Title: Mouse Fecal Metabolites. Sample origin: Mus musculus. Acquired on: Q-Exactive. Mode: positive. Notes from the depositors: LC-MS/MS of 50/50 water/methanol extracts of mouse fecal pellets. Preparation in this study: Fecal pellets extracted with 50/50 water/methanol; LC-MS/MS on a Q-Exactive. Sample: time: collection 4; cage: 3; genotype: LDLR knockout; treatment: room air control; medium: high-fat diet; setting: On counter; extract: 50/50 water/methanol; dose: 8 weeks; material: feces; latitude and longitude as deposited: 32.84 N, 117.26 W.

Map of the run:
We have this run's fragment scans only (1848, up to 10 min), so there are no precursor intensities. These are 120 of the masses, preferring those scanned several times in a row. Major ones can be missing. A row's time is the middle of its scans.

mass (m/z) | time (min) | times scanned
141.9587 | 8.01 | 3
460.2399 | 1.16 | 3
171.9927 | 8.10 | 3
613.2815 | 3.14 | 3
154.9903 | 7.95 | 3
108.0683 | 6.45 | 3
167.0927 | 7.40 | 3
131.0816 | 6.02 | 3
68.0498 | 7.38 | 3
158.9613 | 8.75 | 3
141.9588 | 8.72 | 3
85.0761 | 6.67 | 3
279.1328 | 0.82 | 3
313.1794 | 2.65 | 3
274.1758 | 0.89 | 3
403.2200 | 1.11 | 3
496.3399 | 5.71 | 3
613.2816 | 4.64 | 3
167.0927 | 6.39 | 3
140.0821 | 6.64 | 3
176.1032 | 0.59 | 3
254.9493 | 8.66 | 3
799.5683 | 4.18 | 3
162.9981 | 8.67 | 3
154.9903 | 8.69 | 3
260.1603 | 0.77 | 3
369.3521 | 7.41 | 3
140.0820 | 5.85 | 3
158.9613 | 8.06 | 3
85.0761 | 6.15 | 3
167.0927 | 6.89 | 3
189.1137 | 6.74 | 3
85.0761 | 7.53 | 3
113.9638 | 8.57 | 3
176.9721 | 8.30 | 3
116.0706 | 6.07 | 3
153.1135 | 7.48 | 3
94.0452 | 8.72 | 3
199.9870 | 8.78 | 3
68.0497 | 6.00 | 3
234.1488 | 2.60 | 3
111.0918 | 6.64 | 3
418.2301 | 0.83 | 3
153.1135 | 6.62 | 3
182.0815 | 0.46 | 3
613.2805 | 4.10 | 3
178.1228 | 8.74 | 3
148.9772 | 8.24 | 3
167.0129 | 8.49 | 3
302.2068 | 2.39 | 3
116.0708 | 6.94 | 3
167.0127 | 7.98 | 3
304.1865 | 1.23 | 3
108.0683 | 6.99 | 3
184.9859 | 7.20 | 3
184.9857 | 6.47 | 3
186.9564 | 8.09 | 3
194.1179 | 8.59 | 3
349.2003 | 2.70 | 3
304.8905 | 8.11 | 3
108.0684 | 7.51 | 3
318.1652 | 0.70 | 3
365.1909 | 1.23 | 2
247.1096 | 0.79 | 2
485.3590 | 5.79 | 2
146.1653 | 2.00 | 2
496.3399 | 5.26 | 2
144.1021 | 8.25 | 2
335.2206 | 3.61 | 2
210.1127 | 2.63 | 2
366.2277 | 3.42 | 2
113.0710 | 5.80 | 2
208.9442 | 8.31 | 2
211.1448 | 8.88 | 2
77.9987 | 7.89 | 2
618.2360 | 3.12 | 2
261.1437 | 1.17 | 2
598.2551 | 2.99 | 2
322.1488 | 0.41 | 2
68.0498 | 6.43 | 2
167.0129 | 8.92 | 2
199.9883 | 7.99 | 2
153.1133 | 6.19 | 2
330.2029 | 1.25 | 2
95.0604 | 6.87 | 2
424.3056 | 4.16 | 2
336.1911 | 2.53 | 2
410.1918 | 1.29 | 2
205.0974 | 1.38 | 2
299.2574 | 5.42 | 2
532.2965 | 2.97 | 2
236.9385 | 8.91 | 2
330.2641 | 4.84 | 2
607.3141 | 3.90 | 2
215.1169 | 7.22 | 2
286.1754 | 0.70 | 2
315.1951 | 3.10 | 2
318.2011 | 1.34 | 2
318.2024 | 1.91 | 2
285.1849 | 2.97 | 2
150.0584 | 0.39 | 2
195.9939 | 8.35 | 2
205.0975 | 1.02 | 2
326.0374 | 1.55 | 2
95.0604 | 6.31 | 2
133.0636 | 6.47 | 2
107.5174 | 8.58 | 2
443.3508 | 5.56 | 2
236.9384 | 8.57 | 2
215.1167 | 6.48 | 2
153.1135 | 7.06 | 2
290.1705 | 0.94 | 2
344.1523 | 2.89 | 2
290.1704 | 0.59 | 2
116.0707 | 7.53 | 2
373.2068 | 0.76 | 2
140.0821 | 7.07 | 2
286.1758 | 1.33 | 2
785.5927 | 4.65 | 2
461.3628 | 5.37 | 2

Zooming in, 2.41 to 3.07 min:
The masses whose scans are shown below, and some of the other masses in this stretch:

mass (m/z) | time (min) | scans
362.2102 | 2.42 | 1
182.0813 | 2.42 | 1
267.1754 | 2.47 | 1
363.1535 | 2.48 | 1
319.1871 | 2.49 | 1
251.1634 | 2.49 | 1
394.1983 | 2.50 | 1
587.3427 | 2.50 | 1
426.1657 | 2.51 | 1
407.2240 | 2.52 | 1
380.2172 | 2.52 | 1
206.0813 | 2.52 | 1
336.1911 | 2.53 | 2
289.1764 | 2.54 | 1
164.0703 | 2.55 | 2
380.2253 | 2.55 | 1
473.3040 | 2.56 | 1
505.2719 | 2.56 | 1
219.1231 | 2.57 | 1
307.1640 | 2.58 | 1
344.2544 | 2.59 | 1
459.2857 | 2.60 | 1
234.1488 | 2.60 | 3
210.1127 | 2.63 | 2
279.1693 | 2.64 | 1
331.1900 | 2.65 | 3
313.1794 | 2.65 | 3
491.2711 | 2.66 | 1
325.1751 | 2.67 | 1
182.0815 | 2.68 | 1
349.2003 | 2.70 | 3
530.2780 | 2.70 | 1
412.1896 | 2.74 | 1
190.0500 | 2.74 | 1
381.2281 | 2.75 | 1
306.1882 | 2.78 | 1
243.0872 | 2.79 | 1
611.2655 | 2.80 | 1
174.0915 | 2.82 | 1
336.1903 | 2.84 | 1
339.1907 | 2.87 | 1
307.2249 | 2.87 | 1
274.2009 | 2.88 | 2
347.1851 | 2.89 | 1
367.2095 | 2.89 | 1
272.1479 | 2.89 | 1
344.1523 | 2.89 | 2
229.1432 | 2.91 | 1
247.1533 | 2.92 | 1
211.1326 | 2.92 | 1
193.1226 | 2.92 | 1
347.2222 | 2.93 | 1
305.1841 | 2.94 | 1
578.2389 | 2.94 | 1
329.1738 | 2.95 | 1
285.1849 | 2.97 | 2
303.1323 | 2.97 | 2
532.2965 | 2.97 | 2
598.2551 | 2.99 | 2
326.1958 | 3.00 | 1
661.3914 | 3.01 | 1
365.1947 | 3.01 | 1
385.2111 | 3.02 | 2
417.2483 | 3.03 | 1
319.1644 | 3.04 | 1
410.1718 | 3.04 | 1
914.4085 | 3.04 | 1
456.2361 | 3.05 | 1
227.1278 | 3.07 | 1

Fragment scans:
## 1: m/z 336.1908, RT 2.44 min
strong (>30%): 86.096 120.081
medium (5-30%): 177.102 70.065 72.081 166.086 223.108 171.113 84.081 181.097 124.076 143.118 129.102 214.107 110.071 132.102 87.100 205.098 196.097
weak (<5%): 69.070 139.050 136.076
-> Tentatively Ile-Gly-Phe, CCC(C)C(N)C(=O)NCC(=O)NC(Cc1ccccc1)C(=O)O or a related isomer (C17H25N3O4, [M+H]+). Confidence 0.57. Class: Polypeptides.
Annotated peaks:
- 69.070: C5H9+
- 70.065: C4H8N+
- 72.081: C4H10N+
- 84.081: C5H10N+
- 86.096: C5H12N+
- 110.071: C5H8N3+
- 120.081: C8H10N+
- 124.076: C7H10NO+
- 129.102: C6H13N2O+
- 132.102: C6H14NO2+
- 136.076: C8H10NO+
- 139.050: C6H7N2O2+
- 143.118: C7H15N2O+
- 166.086: C9H12NO2+
- 171.113: C8H15N2O2+
- 177.102: C10H13N2O+
- 181.097: C9H13N2O2+
- 196.097: C10H14NO3+
- 205.098: C11H13N2O2+
- 214.107: C10H16NO4+
- 223.108: C11H15N2O3+

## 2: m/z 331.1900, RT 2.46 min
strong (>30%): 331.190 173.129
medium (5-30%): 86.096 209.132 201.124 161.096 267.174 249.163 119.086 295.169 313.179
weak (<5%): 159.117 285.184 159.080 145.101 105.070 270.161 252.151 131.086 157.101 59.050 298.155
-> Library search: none. No formula scored well. Mass differences fit H2O to 313.179, 2 H2O to 295.169, CH2O2 to 285.184, CH2O2 + H2O to 267.174. Low-mass fragments fit 159.117 C12H15+, 157.101 C12H13+, 145.101 C11H13+, 131.086 C10H11+, 119.086 C9H11+, 105.070 C8H9+, 86.096 C5H12N+, 59.050 C3H7O+.

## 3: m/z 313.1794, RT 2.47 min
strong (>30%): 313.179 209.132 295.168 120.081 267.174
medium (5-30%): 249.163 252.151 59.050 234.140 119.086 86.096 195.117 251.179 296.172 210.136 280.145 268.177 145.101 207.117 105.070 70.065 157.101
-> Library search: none. No formula scored well. Mass differences fit H2O to 295.168, CH2O2 to 267.174, CH2O2 + H2O to 249.163. Low-mass fragments fit 157.101 C12H13+, 145.101 C11H13+, 120.081 C8H10N+, 119.086 C9H11+, 105.070 C8H9+, 86.096 C5H12N+, 70.065 C4H8N+, 59.050 C3H7O+.

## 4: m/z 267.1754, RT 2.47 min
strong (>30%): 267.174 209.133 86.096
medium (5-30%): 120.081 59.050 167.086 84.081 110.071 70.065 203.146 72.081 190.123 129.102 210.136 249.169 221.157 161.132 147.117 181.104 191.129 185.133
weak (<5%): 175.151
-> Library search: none. No formula scored well. Low-mass fragments fit 161.132 C12H17+, 147.117 C11H15+, 86.096 C5H12N+, 72.081 C4H10N+, 59.050 C3H7O+.

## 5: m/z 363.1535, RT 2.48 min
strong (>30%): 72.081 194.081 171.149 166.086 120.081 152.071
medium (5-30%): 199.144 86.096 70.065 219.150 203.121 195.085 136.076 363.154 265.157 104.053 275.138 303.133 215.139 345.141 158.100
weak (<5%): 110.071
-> Tentative composition C18H23N2O6+. Confidence 0.74.
Annotated peaks:
- 70.065: C4H8N+
- 72.081: C4H10N+
- 86.096: C5H12N+
- 120.081: C8H10N+
- 136.076: C8H10NO+
- 152.071: C8H10NO2+
- 166.086: C9H12NO2+
- 194.081: C10H12NO3+
- 199.144: C10H19N2O2+
- 215.139: C10H19N2O3+
- 219.150: C13H19N2O+
- 265.157: C14H21N2O3+
- 275.138: C15H19N2O3+
- 303.133: C16H19N2O4+
- 363.154: C18H23N2O6+ (precursor)

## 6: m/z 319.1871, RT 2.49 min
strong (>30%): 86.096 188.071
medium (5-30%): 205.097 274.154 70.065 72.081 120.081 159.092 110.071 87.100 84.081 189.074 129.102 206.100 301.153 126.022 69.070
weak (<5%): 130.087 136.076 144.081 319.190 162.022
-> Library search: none. Tentative formulas, best first: C15H23N6O2+ 0.08. Low-mass fragments fit 159.092 C10H11N2+, 120.081 C8H10N+, 86.096 C5H12N+, 84.081 C5H10N+, 72.081 C4H10N+, 70.065 C4H8N+, 69.070 C5H9+.

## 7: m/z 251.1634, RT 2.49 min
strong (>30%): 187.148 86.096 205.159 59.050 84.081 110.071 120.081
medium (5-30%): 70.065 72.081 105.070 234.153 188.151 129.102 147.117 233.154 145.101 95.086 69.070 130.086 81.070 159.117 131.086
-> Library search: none. No formula scored well. Mass differences fit H2O to 233.154, CH2O2 to 205.159, CH2O2 + H2O to 187.148. Low-mass fragments fit 159.117 C12H15+, 147.117 C11H15+, 145.101 C11H13+, 131.086 C10H11+, 105.070 C8H9+, 95.086 C7H11+, 86.096 C5H12N+, 84.081 C5H10N+, 81.070 C6H9+, 72.081 C4H10N+, 70.065 C4H8N+, 69.070 C5H9+, 59.050 C3H7O+.

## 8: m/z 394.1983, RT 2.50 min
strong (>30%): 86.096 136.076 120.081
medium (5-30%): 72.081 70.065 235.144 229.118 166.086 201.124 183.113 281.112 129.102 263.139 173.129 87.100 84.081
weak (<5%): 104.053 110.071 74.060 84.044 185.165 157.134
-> C19H28N3O6+; most likely C19H27N3O6 as [M+H]+. No structure assigned. Confidence 0.98.
Chance of each structure for C19H27N3O6 [M+H]+:
- Ile-Asp-Phe, CCC(C)C(N)C(=O)NC(CC(=O)O)C(=O)NC(Cc1ccccc1)C(=O)O (20%)
- Leu-Asp-Phe, CC(C)CC(N)C(=O)NC(CC(=O)O)C(=O)NC(Cc1ccccc1)C(=O)O (11%)
- not listed (69%)
Annotated peaks:
- 70.065: C4H8N+
- 72.081: C4H10N+
- 84.081: C5H10N+
- 86.096: C5H12N+
- 110.071: C5H8N3+
- 120.081: C8H10N+
- 129.102: C6H13N2O+
- 136.076: C8H10NO+
- 166.086: C9H12NO2+
- 173.129: C8H17N2O2+
- 183.113: C9H15N2O2+
- 201.124: C9H17N2O3+
- 229.118: C10H17N2O4+
- 235.144: C13H19N2O2+
- 263.139: C14H19N2O3+
- 281.112: C13H17N2O5+

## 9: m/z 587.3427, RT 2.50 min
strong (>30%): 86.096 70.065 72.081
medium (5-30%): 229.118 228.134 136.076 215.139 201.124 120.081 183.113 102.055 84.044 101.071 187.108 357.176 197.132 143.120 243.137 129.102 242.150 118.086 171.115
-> Tentative composition C26H47N6O9+. Confidence 0.61.
Annotated peaks:
- 70.065: C4H8N+
- 72.081: C4H10N+
- 84.044: C4H6NO+
- 86.096: C5H12N+
- 101.071: C4H9N2O+
- 102.055: C4H8NO2+
- 118.086: C5H12NO2+
- 120.081: C8H10N+
- 129.102: C6H13N2O+
- 136.076: C8H10NO+
- 183.113: C9H15N2O2+
- 187.108: C8H15N2O3+
- 197.132: C15H17+
- 201.124: C9H17N2O3+
- 215.139: C10H19N2O3+
- 228.134: C10H18N3O3+
- 242.150: C11H20N3O3+
- 357.176: C15H25N4O6+

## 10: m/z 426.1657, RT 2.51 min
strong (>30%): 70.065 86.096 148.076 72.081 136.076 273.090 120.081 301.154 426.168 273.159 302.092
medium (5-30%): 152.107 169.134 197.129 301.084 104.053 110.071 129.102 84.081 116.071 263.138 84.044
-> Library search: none. Tentative formulas, best first: C22H24N3O6+ 0.29. Low-mass fragments fit 120.081 C8H10N+, 116.071 C5H10NO2+, 86.096 C5H12N+, 84.081 C5H10N+, 84.044 C4H6NO+, 72.081 C4H10N+, 70.065 C4H8N+.

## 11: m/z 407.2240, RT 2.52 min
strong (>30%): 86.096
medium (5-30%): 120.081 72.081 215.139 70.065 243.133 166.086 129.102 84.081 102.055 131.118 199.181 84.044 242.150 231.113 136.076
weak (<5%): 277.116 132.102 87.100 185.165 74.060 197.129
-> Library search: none. No formula scored well. Low-mass fragments fit 120.081 C8H10N+, 102.055 C4H8NO2+, 86.096 C5H12N+, 84.081 C5H10N+, 84.044 C4H6NO+, 72.081 C4H10N+, 70.065 C4H8N+.

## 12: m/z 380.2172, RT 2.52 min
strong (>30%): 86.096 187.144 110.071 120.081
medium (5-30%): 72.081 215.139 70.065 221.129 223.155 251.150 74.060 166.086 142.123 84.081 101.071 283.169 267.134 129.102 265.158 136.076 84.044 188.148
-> Tentatively Thr-Ile-Phe, CCC(C)C(NC(=O)C(N)C(C)O)C(=O)NC(Cc1ccccc1)C(=O)O or a related isomer (C19H29N3O5, [M+H]+). Confidence 0.52. Class: Polypeptides.
Annotated peaks:
- 70.065: C4H8N+
- 72.081: C4H10N+
- 74.060: C3H8NO+
- 84.044: C4H6NO+
- 84.081: C5H10N+
- 86.096: C5H12N+
- 101.071: C4H9N2O+
- 110.071: C5H8N3+
- 120.081: C8H10N+
- 129.102: C6H13N2O+
- 136.076: C8H10NO+
- 142.123: C8H16NO+
- 166.086: C9H12NO2+
- 187.144: C9H19N2O2+
- 215.139: C10H19N2O3+
- 221.129: C12H17N2O2+
- 223.155: C10H23O5+
- 267.134: C13H19N2O4+

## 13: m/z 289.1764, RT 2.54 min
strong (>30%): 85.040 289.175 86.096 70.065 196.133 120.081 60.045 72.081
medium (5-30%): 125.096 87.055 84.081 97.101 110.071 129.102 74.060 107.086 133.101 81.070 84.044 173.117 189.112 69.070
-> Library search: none. Tentative formulas, best first: C13H25N2O5+ 0.88. Top candidate: [M+H]+ of C13H24N2O5. If C13H25N2O5+: assigned ions: 196.133 C11H18NO2+, 189.112 C9H17O4+, 173.117 C9H17O3+, 133.101 C10H13+, 129.102 C6H13N2O+, 125.096 C8H13O+, 120.081 C8H10N+, 107.086 C8H11+, 97.101 C7H13+, 87.055 C3H7N2O+, 86.096 C5H12N+, 85.040 C3H5N2O+, 84.081 C5H10N+, 84.044 C4H6NO+, 81.070 C6H9+, 74.060 C3H8NO+, 72.081 C4H10N+, 70.065 C4H8N+, 69.070 C5H9+, 60.045 C2H6NO+. Mass differences fit C8H13NO5 to 86.096.

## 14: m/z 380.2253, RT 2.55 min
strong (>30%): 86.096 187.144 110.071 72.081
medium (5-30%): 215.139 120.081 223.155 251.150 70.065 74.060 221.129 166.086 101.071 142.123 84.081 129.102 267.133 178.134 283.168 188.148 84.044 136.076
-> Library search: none. No formula scored well. Low-mass fragments fit 120.081 C8H10N+, 101.071 C4H9N2O+, 86.096 C5H12N+, 84.081 C5H10N+, 84.044 C4H6NO+, 74.060 C3H8NO+, 72.081 C4H10N+, 70.065 C4H8N+.

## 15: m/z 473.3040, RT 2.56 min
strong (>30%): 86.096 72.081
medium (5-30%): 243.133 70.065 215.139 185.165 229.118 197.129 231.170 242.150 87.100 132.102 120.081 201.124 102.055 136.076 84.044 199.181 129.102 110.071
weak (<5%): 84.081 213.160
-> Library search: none. Tentative formulas, best first: C24H45N2O5S+ 0.29. Low-mass fragments fit 120.081 C8H10N+, 102.055 C4H8NO2+, 86.096 C5H12N+, 84.044 C4H6NO+, 72.081 C4H10N+, 70.065 C4H8N+.

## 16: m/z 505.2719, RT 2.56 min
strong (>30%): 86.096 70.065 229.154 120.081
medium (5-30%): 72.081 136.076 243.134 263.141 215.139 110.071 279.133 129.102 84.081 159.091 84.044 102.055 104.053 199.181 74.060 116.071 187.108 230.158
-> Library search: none. Tentative formulas, best first: C27H41N2O5S+ 0.15. Low-mass fragments fit 159.091 C10H11N2+, 120.081 C8H10N+, 116.071 C5H10NO2+, 102.055 C4H8NO2+, 86.096 C5H12N+, 84.081 C5H10N+, 84.044 C4H6NO+, 74.060 C3H8NO+, 72.081 C4H10N+, 70.065 C4H8N+.

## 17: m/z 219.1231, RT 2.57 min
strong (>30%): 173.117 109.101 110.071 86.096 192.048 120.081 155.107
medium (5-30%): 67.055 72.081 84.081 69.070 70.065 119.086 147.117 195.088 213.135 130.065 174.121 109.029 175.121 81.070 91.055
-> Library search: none. No formula scored well. Mass differences fit CH2O2 to 173.117, CH2O2 + H2O to 155.107. Low-mass fragments fit 130.065 C9H8N+, 120.081 C8H10N+, 109.101 C8H13+, 86.096 C5H12N+, 84.081 C5H10N+, 81.070 C6H9+, 72.081 C4H10N+, 70.065 C4H8N+, 69.070 C5H9+, 67.055 C5H7+.

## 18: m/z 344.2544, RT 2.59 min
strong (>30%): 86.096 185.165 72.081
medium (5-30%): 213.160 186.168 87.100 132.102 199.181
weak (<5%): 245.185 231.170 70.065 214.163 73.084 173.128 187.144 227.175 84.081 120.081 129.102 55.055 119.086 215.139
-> C17H34N3O4+; most likely C17H33N3O4 as [M+H]+. No structure assigned. Confidence 0.99. Class: Polypeptides.
Chance of each structure for C17H33N3O4 [M+H]+:
- Val-Ile-Ile, CCC(C)C(NC(=O)C(NC(=O)C(N)C(C)C)C(C)CC)C(=O)O (6%)
- Val-Ile-Leu, CCC(C)C(NC(=O)C(N)C(C)C)C(=O)NC(CC(C)C)C(=O)O (4%)
- Val-Leu-Ile, CCC(C)C(NC(=O)C(CC(C)C)NC(=O)C(N)C(C)C)C(=O)O (3%)
- not listed (87%)
Annotated peaks:
- 72.081: C4H10N+
- 86.096: C5H12N+
- 132.102: C6H14NO2+
- 185.165: C10H21N2O+
- 199.181: C11H23N2O+
- 213.160: C11H21N2O2+
- 231.170: C11H23N2O3+
- 245.185: C12H25N2O3+

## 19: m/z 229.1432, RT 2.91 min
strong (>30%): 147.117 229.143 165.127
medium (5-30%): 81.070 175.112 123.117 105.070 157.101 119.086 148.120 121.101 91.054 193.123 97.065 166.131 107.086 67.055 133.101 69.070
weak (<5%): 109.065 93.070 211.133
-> The ion is C12H21O4+. Confidence 1.00.
Annotated peaks:
- 67.055: C5H7+
- 69.070: C5H9+
- 81.070: C6H9+
- 91.054: C7H7+
- 93.070: C7H9+
- 97.065: C6H9O+
- 105.070: C8H9+
- 107.086: C8H11+
- 109.065: C7H9O+
- 119.086: C9H11+
- 121.101: C9H13+
- 123.117: C9H15+
- 133.101: C10H13+
- 147.117: C11H15+
- 157.101: C12H13+
- 165.127: C11H17O+
- 175.112: C12H15O+
- 193.123: C12H17O2+
- 211.133: C12H19O3+
- 229.143: C12H21O4+ (precursor)

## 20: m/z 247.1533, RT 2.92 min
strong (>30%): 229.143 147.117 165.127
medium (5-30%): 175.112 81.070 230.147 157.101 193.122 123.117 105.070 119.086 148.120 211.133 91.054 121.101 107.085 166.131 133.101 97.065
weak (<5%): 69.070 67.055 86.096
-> C12H23O5+; most likely C12H22O5 as [M+H]+. No structure assigned. Confidence 0.99.
Annotated peaks:
- 67.055: C5H7+
- 69.070: C5H9+
- 81.070: C6H9+
- 91.054: C7H7+
- 97.065: C6H9O+
- 105.070: C8H9+
- 107.085: C8H11+
- 119.086: C9H11+
- 121.101: C9H13+
- 123.117: C9H15+
- 133.101: C10H13+
- 147.117: C11H15+
- 157.101: C12H13+
- 165.127: C11H17O+
- 175.112: C12H15O+
- 193.122: C12H17O2+
- 211.133: C12H19O3+
- 229.143: C12H21O4+

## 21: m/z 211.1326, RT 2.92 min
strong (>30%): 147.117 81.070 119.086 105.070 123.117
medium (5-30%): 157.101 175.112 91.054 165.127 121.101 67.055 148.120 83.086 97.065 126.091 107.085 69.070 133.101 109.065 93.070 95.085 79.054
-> Appears at about the same time as scan 20, and the two masses fit one molecule, C12H22O5, as [M+H]+ there and [M+H-2H2O]+ here. That would make the ion C12H19O3+.
Annotated peaks:
- 67.055: C5H7+
- 69.070: C5H9+
- 79.054: C6H7+
- 81.070: C6H9+
- 83.086: C6H11+
- 91.054: C7H7+
- 93.070: C7H9+
- 95.085: C7H11+
- 97.065: C6H9O+
- 105.070: C8H9+
- 107.085: C8H11+
- 109.065: C7H9O+
- 119.086: C9H11+
- 121.101: C9H13+
- 123.117: C9H15+
- 133.101: C10H13+
- 147.117: C11H15+
- 157.101: C12H13+
- 165.127: C11H17O+
- 175.112: C12H15O+

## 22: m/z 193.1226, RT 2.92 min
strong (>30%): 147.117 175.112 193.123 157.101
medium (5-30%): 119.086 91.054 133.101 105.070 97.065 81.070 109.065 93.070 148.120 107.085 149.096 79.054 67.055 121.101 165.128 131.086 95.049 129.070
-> The ion is C12H17O2+. Possibly formed in the source. Confidence 1.00.
Annotated peaks:
- 67.055: C5H7+
- 79.054: C6H7+
- 81.070: C6H9+
- 91.054: C7H7+
- 93.070: C7H9+
- 95.049: C6H7O+
- 97.065: C6H9O+
- 105.070: C8H9+
- 107.085: C8H11+
- 109.065: C7H9O+
- 119.086: C9H11+
- 121.101: C9H13+
- 129.070: C10H9+
- 131.086: C10H11+
- 133.101: C10H13+
- 147.117: C11H15+
- 149.096: C10H13O+
- 157.101: C12H13+
- 165.128: C11H17O+
- 175.112: C12H15O+
- 193.123: C12H17O2+ (precursor)

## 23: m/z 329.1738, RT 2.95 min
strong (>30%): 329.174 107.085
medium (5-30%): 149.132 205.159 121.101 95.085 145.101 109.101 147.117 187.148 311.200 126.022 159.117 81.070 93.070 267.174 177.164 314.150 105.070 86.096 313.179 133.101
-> Formula only (level 4): ion C20H25O4+; adduct uncertain.
Annotated peaks:
- 81.070: C6H9+
- 93.070: C7H9+
- 95.085: C7H11+
- 105.070: C8H9+
- 107.085: C8H11+
- 109.101: C8H13+
- 121.101: C9H13+
- 133.101: C10H13+
- 145.101: C11H13+
- 147.117: C11H15+
- 149.132: C11H17+
- 159.117: C12H15+
- 177.164: C13H21+
- 187.148: C14H19+
- 205.159: C14H21O+
- 267.174: C19H23O+
- 329.174: C20H25O4+ (precursor)

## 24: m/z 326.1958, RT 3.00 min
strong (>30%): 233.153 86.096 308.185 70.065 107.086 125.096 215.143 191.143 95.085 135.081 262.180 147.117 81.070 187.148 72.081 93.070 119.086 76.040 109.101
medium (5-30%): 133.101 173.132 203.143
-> The ion is C17H28NO5+. Confidence 0.98.
Annotated peaks:
- 70.065: C4H8N+
- 72.081: C4H10N+
- 76.040: C2H6NO2+
- 81.070: C6H9+
- 86.096: C5H12N+
- 93.070: C7H9+
- 95.085: C7H11+
- 107.086: C8H11+
- 109.101: C8H13+
- 119.086: C9H11+
- 125.096: C8H13O+
- 133.101: C10H13+
- 135.081: C9H11O+
- 147.117: C11H15+
- 173.132: C13H17+
- 187.148: C14H19+
- 191.143: C13H19O+
- 203.143: C14H19O+
- 215.143: C15H19O+
- 233.153: C15H21O2+
- 262.180: C16H24NO2+
- 308.185: C17H26NO4+

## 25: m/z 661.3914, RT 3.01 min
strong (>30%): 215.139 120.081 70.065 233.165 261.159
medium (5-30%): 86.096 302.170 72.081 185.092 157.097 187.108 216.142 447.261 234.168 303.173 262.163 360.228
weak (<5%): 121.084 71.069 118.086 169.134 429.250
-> C33H53N6O8+; most likely C33H52N6O8 as [M+H]+. No structure assigned. Confidence 0.99. Class: Polypeptides.
Chance of each structure for C33H52N6O8 [M+H]+:
- CC(C)CC(NC(=O)C(N)Cc1ccccc1)C(=O)NC(C(=O)NC(CO)C(=O)N1CCCC1C(=O)NC(C(=O)O)C(C)C)C(C)C (in silico) (14%)
- not listed (86%)
Annotated peaks:
- 70.065: C4H8N+
- 72.081: C4H10N+
- 86.096: C5H12N+
- 120.081: C8H10N+
- 157.097: C7H13N2O2+
- 185.092: C8H13N2O3+
- 187.108: C8H15N2O3+
- 215.139: C10H19N2O3+
- 233.165: C14H21N2O+
- 261.159: C15H21N2O2+
- 302.170: C13H24N3O5+
- 360.228: C20H30N3O3+
- 447.261: C23H35N4O5+

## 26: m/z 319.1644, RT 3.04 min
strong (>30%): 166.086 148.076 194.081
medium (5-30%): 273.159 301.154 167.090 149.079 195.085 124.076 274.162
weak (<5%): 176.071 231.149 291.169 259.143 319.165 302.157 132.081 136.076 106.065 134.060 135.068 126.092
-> The ion is C17H23N2O4+. Confidence 1.00.
Annotated peaks:
- 124.076: C7H10NO+
- 148.076: C9H10NO+
- 166.086: C9H12NO2+
- 176.071: C10H10NO2+
- 194.081: C10H12NO3+
- 231.149: C14H19N2O+
- 273.159: C16H21N2O2+
- 301.154: C17H21N2O3+
- 319.165: C17H23N2O4+ (precursor)

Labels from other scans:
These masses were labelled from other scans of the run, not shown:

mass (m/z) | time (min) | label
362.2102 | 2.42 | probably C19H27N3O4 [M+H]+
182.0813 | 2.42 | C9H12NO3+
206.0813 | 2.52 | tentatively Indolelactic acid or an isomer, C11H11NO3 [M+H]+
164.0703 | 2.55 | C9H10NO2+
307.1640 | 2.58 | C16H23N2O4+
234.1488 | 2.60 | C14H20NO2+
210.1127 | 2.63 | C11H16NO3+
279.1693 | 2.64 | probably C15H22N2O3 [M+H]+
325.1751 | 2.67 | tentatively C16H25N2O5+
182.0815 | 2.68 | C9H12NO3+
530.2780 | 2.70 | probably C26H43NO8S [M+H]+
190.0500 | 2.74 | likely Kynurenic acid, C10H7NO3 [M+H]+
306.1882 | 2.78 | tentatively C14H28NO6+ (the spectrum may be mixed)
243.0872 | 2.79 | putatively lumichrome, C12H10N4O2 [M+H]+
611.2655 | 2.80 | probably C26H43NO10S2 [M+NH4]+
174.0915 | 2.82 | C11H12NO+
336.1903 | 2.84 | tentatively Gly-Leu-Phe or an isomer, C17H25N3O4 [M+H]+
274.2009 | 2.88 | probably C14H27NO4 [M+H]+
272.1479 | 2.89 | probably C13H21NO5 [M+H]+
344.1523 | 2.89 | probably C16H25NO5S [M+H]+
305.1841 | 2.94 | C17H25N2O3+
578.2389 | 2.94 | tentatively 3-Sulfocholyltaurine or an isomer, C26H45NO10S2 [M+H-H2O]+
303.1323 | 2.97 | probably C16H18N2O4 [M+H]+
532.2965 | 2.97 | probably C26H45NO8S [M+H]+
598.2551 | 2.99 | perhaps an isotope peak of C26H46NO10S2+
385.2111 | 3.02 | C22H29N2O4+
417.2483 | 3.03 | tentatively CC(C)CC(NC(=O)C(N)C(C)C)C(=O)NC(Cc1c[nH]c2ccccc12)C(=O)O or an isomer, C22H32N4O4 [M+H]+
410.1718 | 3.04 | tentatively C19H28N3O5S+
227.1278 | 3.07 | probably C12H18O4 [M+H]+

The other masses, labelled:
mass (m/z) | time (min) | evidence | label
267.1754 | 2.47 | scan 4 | no label
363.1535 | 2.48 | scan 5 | tentatively C18H23N2O6+
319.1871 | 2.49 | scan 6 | no label
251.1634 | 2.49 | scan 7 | no label
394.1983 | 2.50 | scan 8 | probably C19H27N3O6 [M+H]+
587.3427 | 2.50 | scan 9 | tentatively C26H47N6O9+
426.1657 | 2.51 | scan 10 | no label
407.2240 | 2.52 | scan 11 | no label
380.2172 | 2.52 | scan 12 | tentatively Thr-Ile-Phe or an isomer, C19H29N3O5 [M+H]+
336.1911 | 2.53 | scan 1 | tentatively Ile-Gly-Phe or an isomer, C17H25N3O4 [M+H]+
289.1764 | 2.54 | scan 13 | no label
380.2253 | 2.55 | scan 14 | no label
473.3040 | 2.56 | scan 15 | no label
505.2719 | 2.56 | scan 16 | no label
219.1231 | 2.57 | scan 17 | no label
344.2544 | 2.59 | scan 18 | probably C17H33N3O4 [M+H]+
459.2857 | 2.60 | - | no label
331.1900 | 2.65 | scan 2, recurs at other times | no label (perhaps background, or a peak's tail)
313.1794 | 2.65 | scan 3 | no label
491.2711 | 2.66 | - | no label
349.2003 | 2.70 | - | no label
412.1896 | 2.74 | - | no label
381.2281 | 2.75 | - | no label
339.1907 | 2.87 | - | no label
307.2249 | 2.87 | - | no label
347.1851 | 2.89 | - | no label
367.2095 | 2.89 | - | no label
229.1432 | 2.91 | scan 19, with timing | probably [M+H-H2O]+ of the molecule that gives 247.1533 (C12H22O5)
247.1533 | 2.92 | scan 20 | probably C12H22O5 [M+H]+
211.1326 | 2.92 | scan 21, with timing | probably [M+H-2H2O]+ of the molecule that gives 247.1533 (C12H22O5)
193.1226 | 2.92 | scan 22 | C12H17O2+
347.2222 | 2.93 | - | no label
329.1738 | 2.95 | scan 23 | C20H25O4+
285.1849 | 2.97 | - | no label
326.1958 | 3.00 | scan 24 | C17H28NO5+
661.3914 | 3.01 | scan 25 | probably C33H52N6O8 [M+H]+
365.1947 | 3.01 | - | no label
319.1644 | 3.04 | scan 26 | C17H23N2O4+
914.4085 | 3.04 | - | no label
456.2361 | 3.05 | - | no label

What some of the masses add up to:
- At 2.92 min, 3 masses probably come from one molecule, C12H22O5: 247.1533 [M+H]+, 229.1432 [M+H-H2O]+ and 211.1326 [M+H-2H2O]+.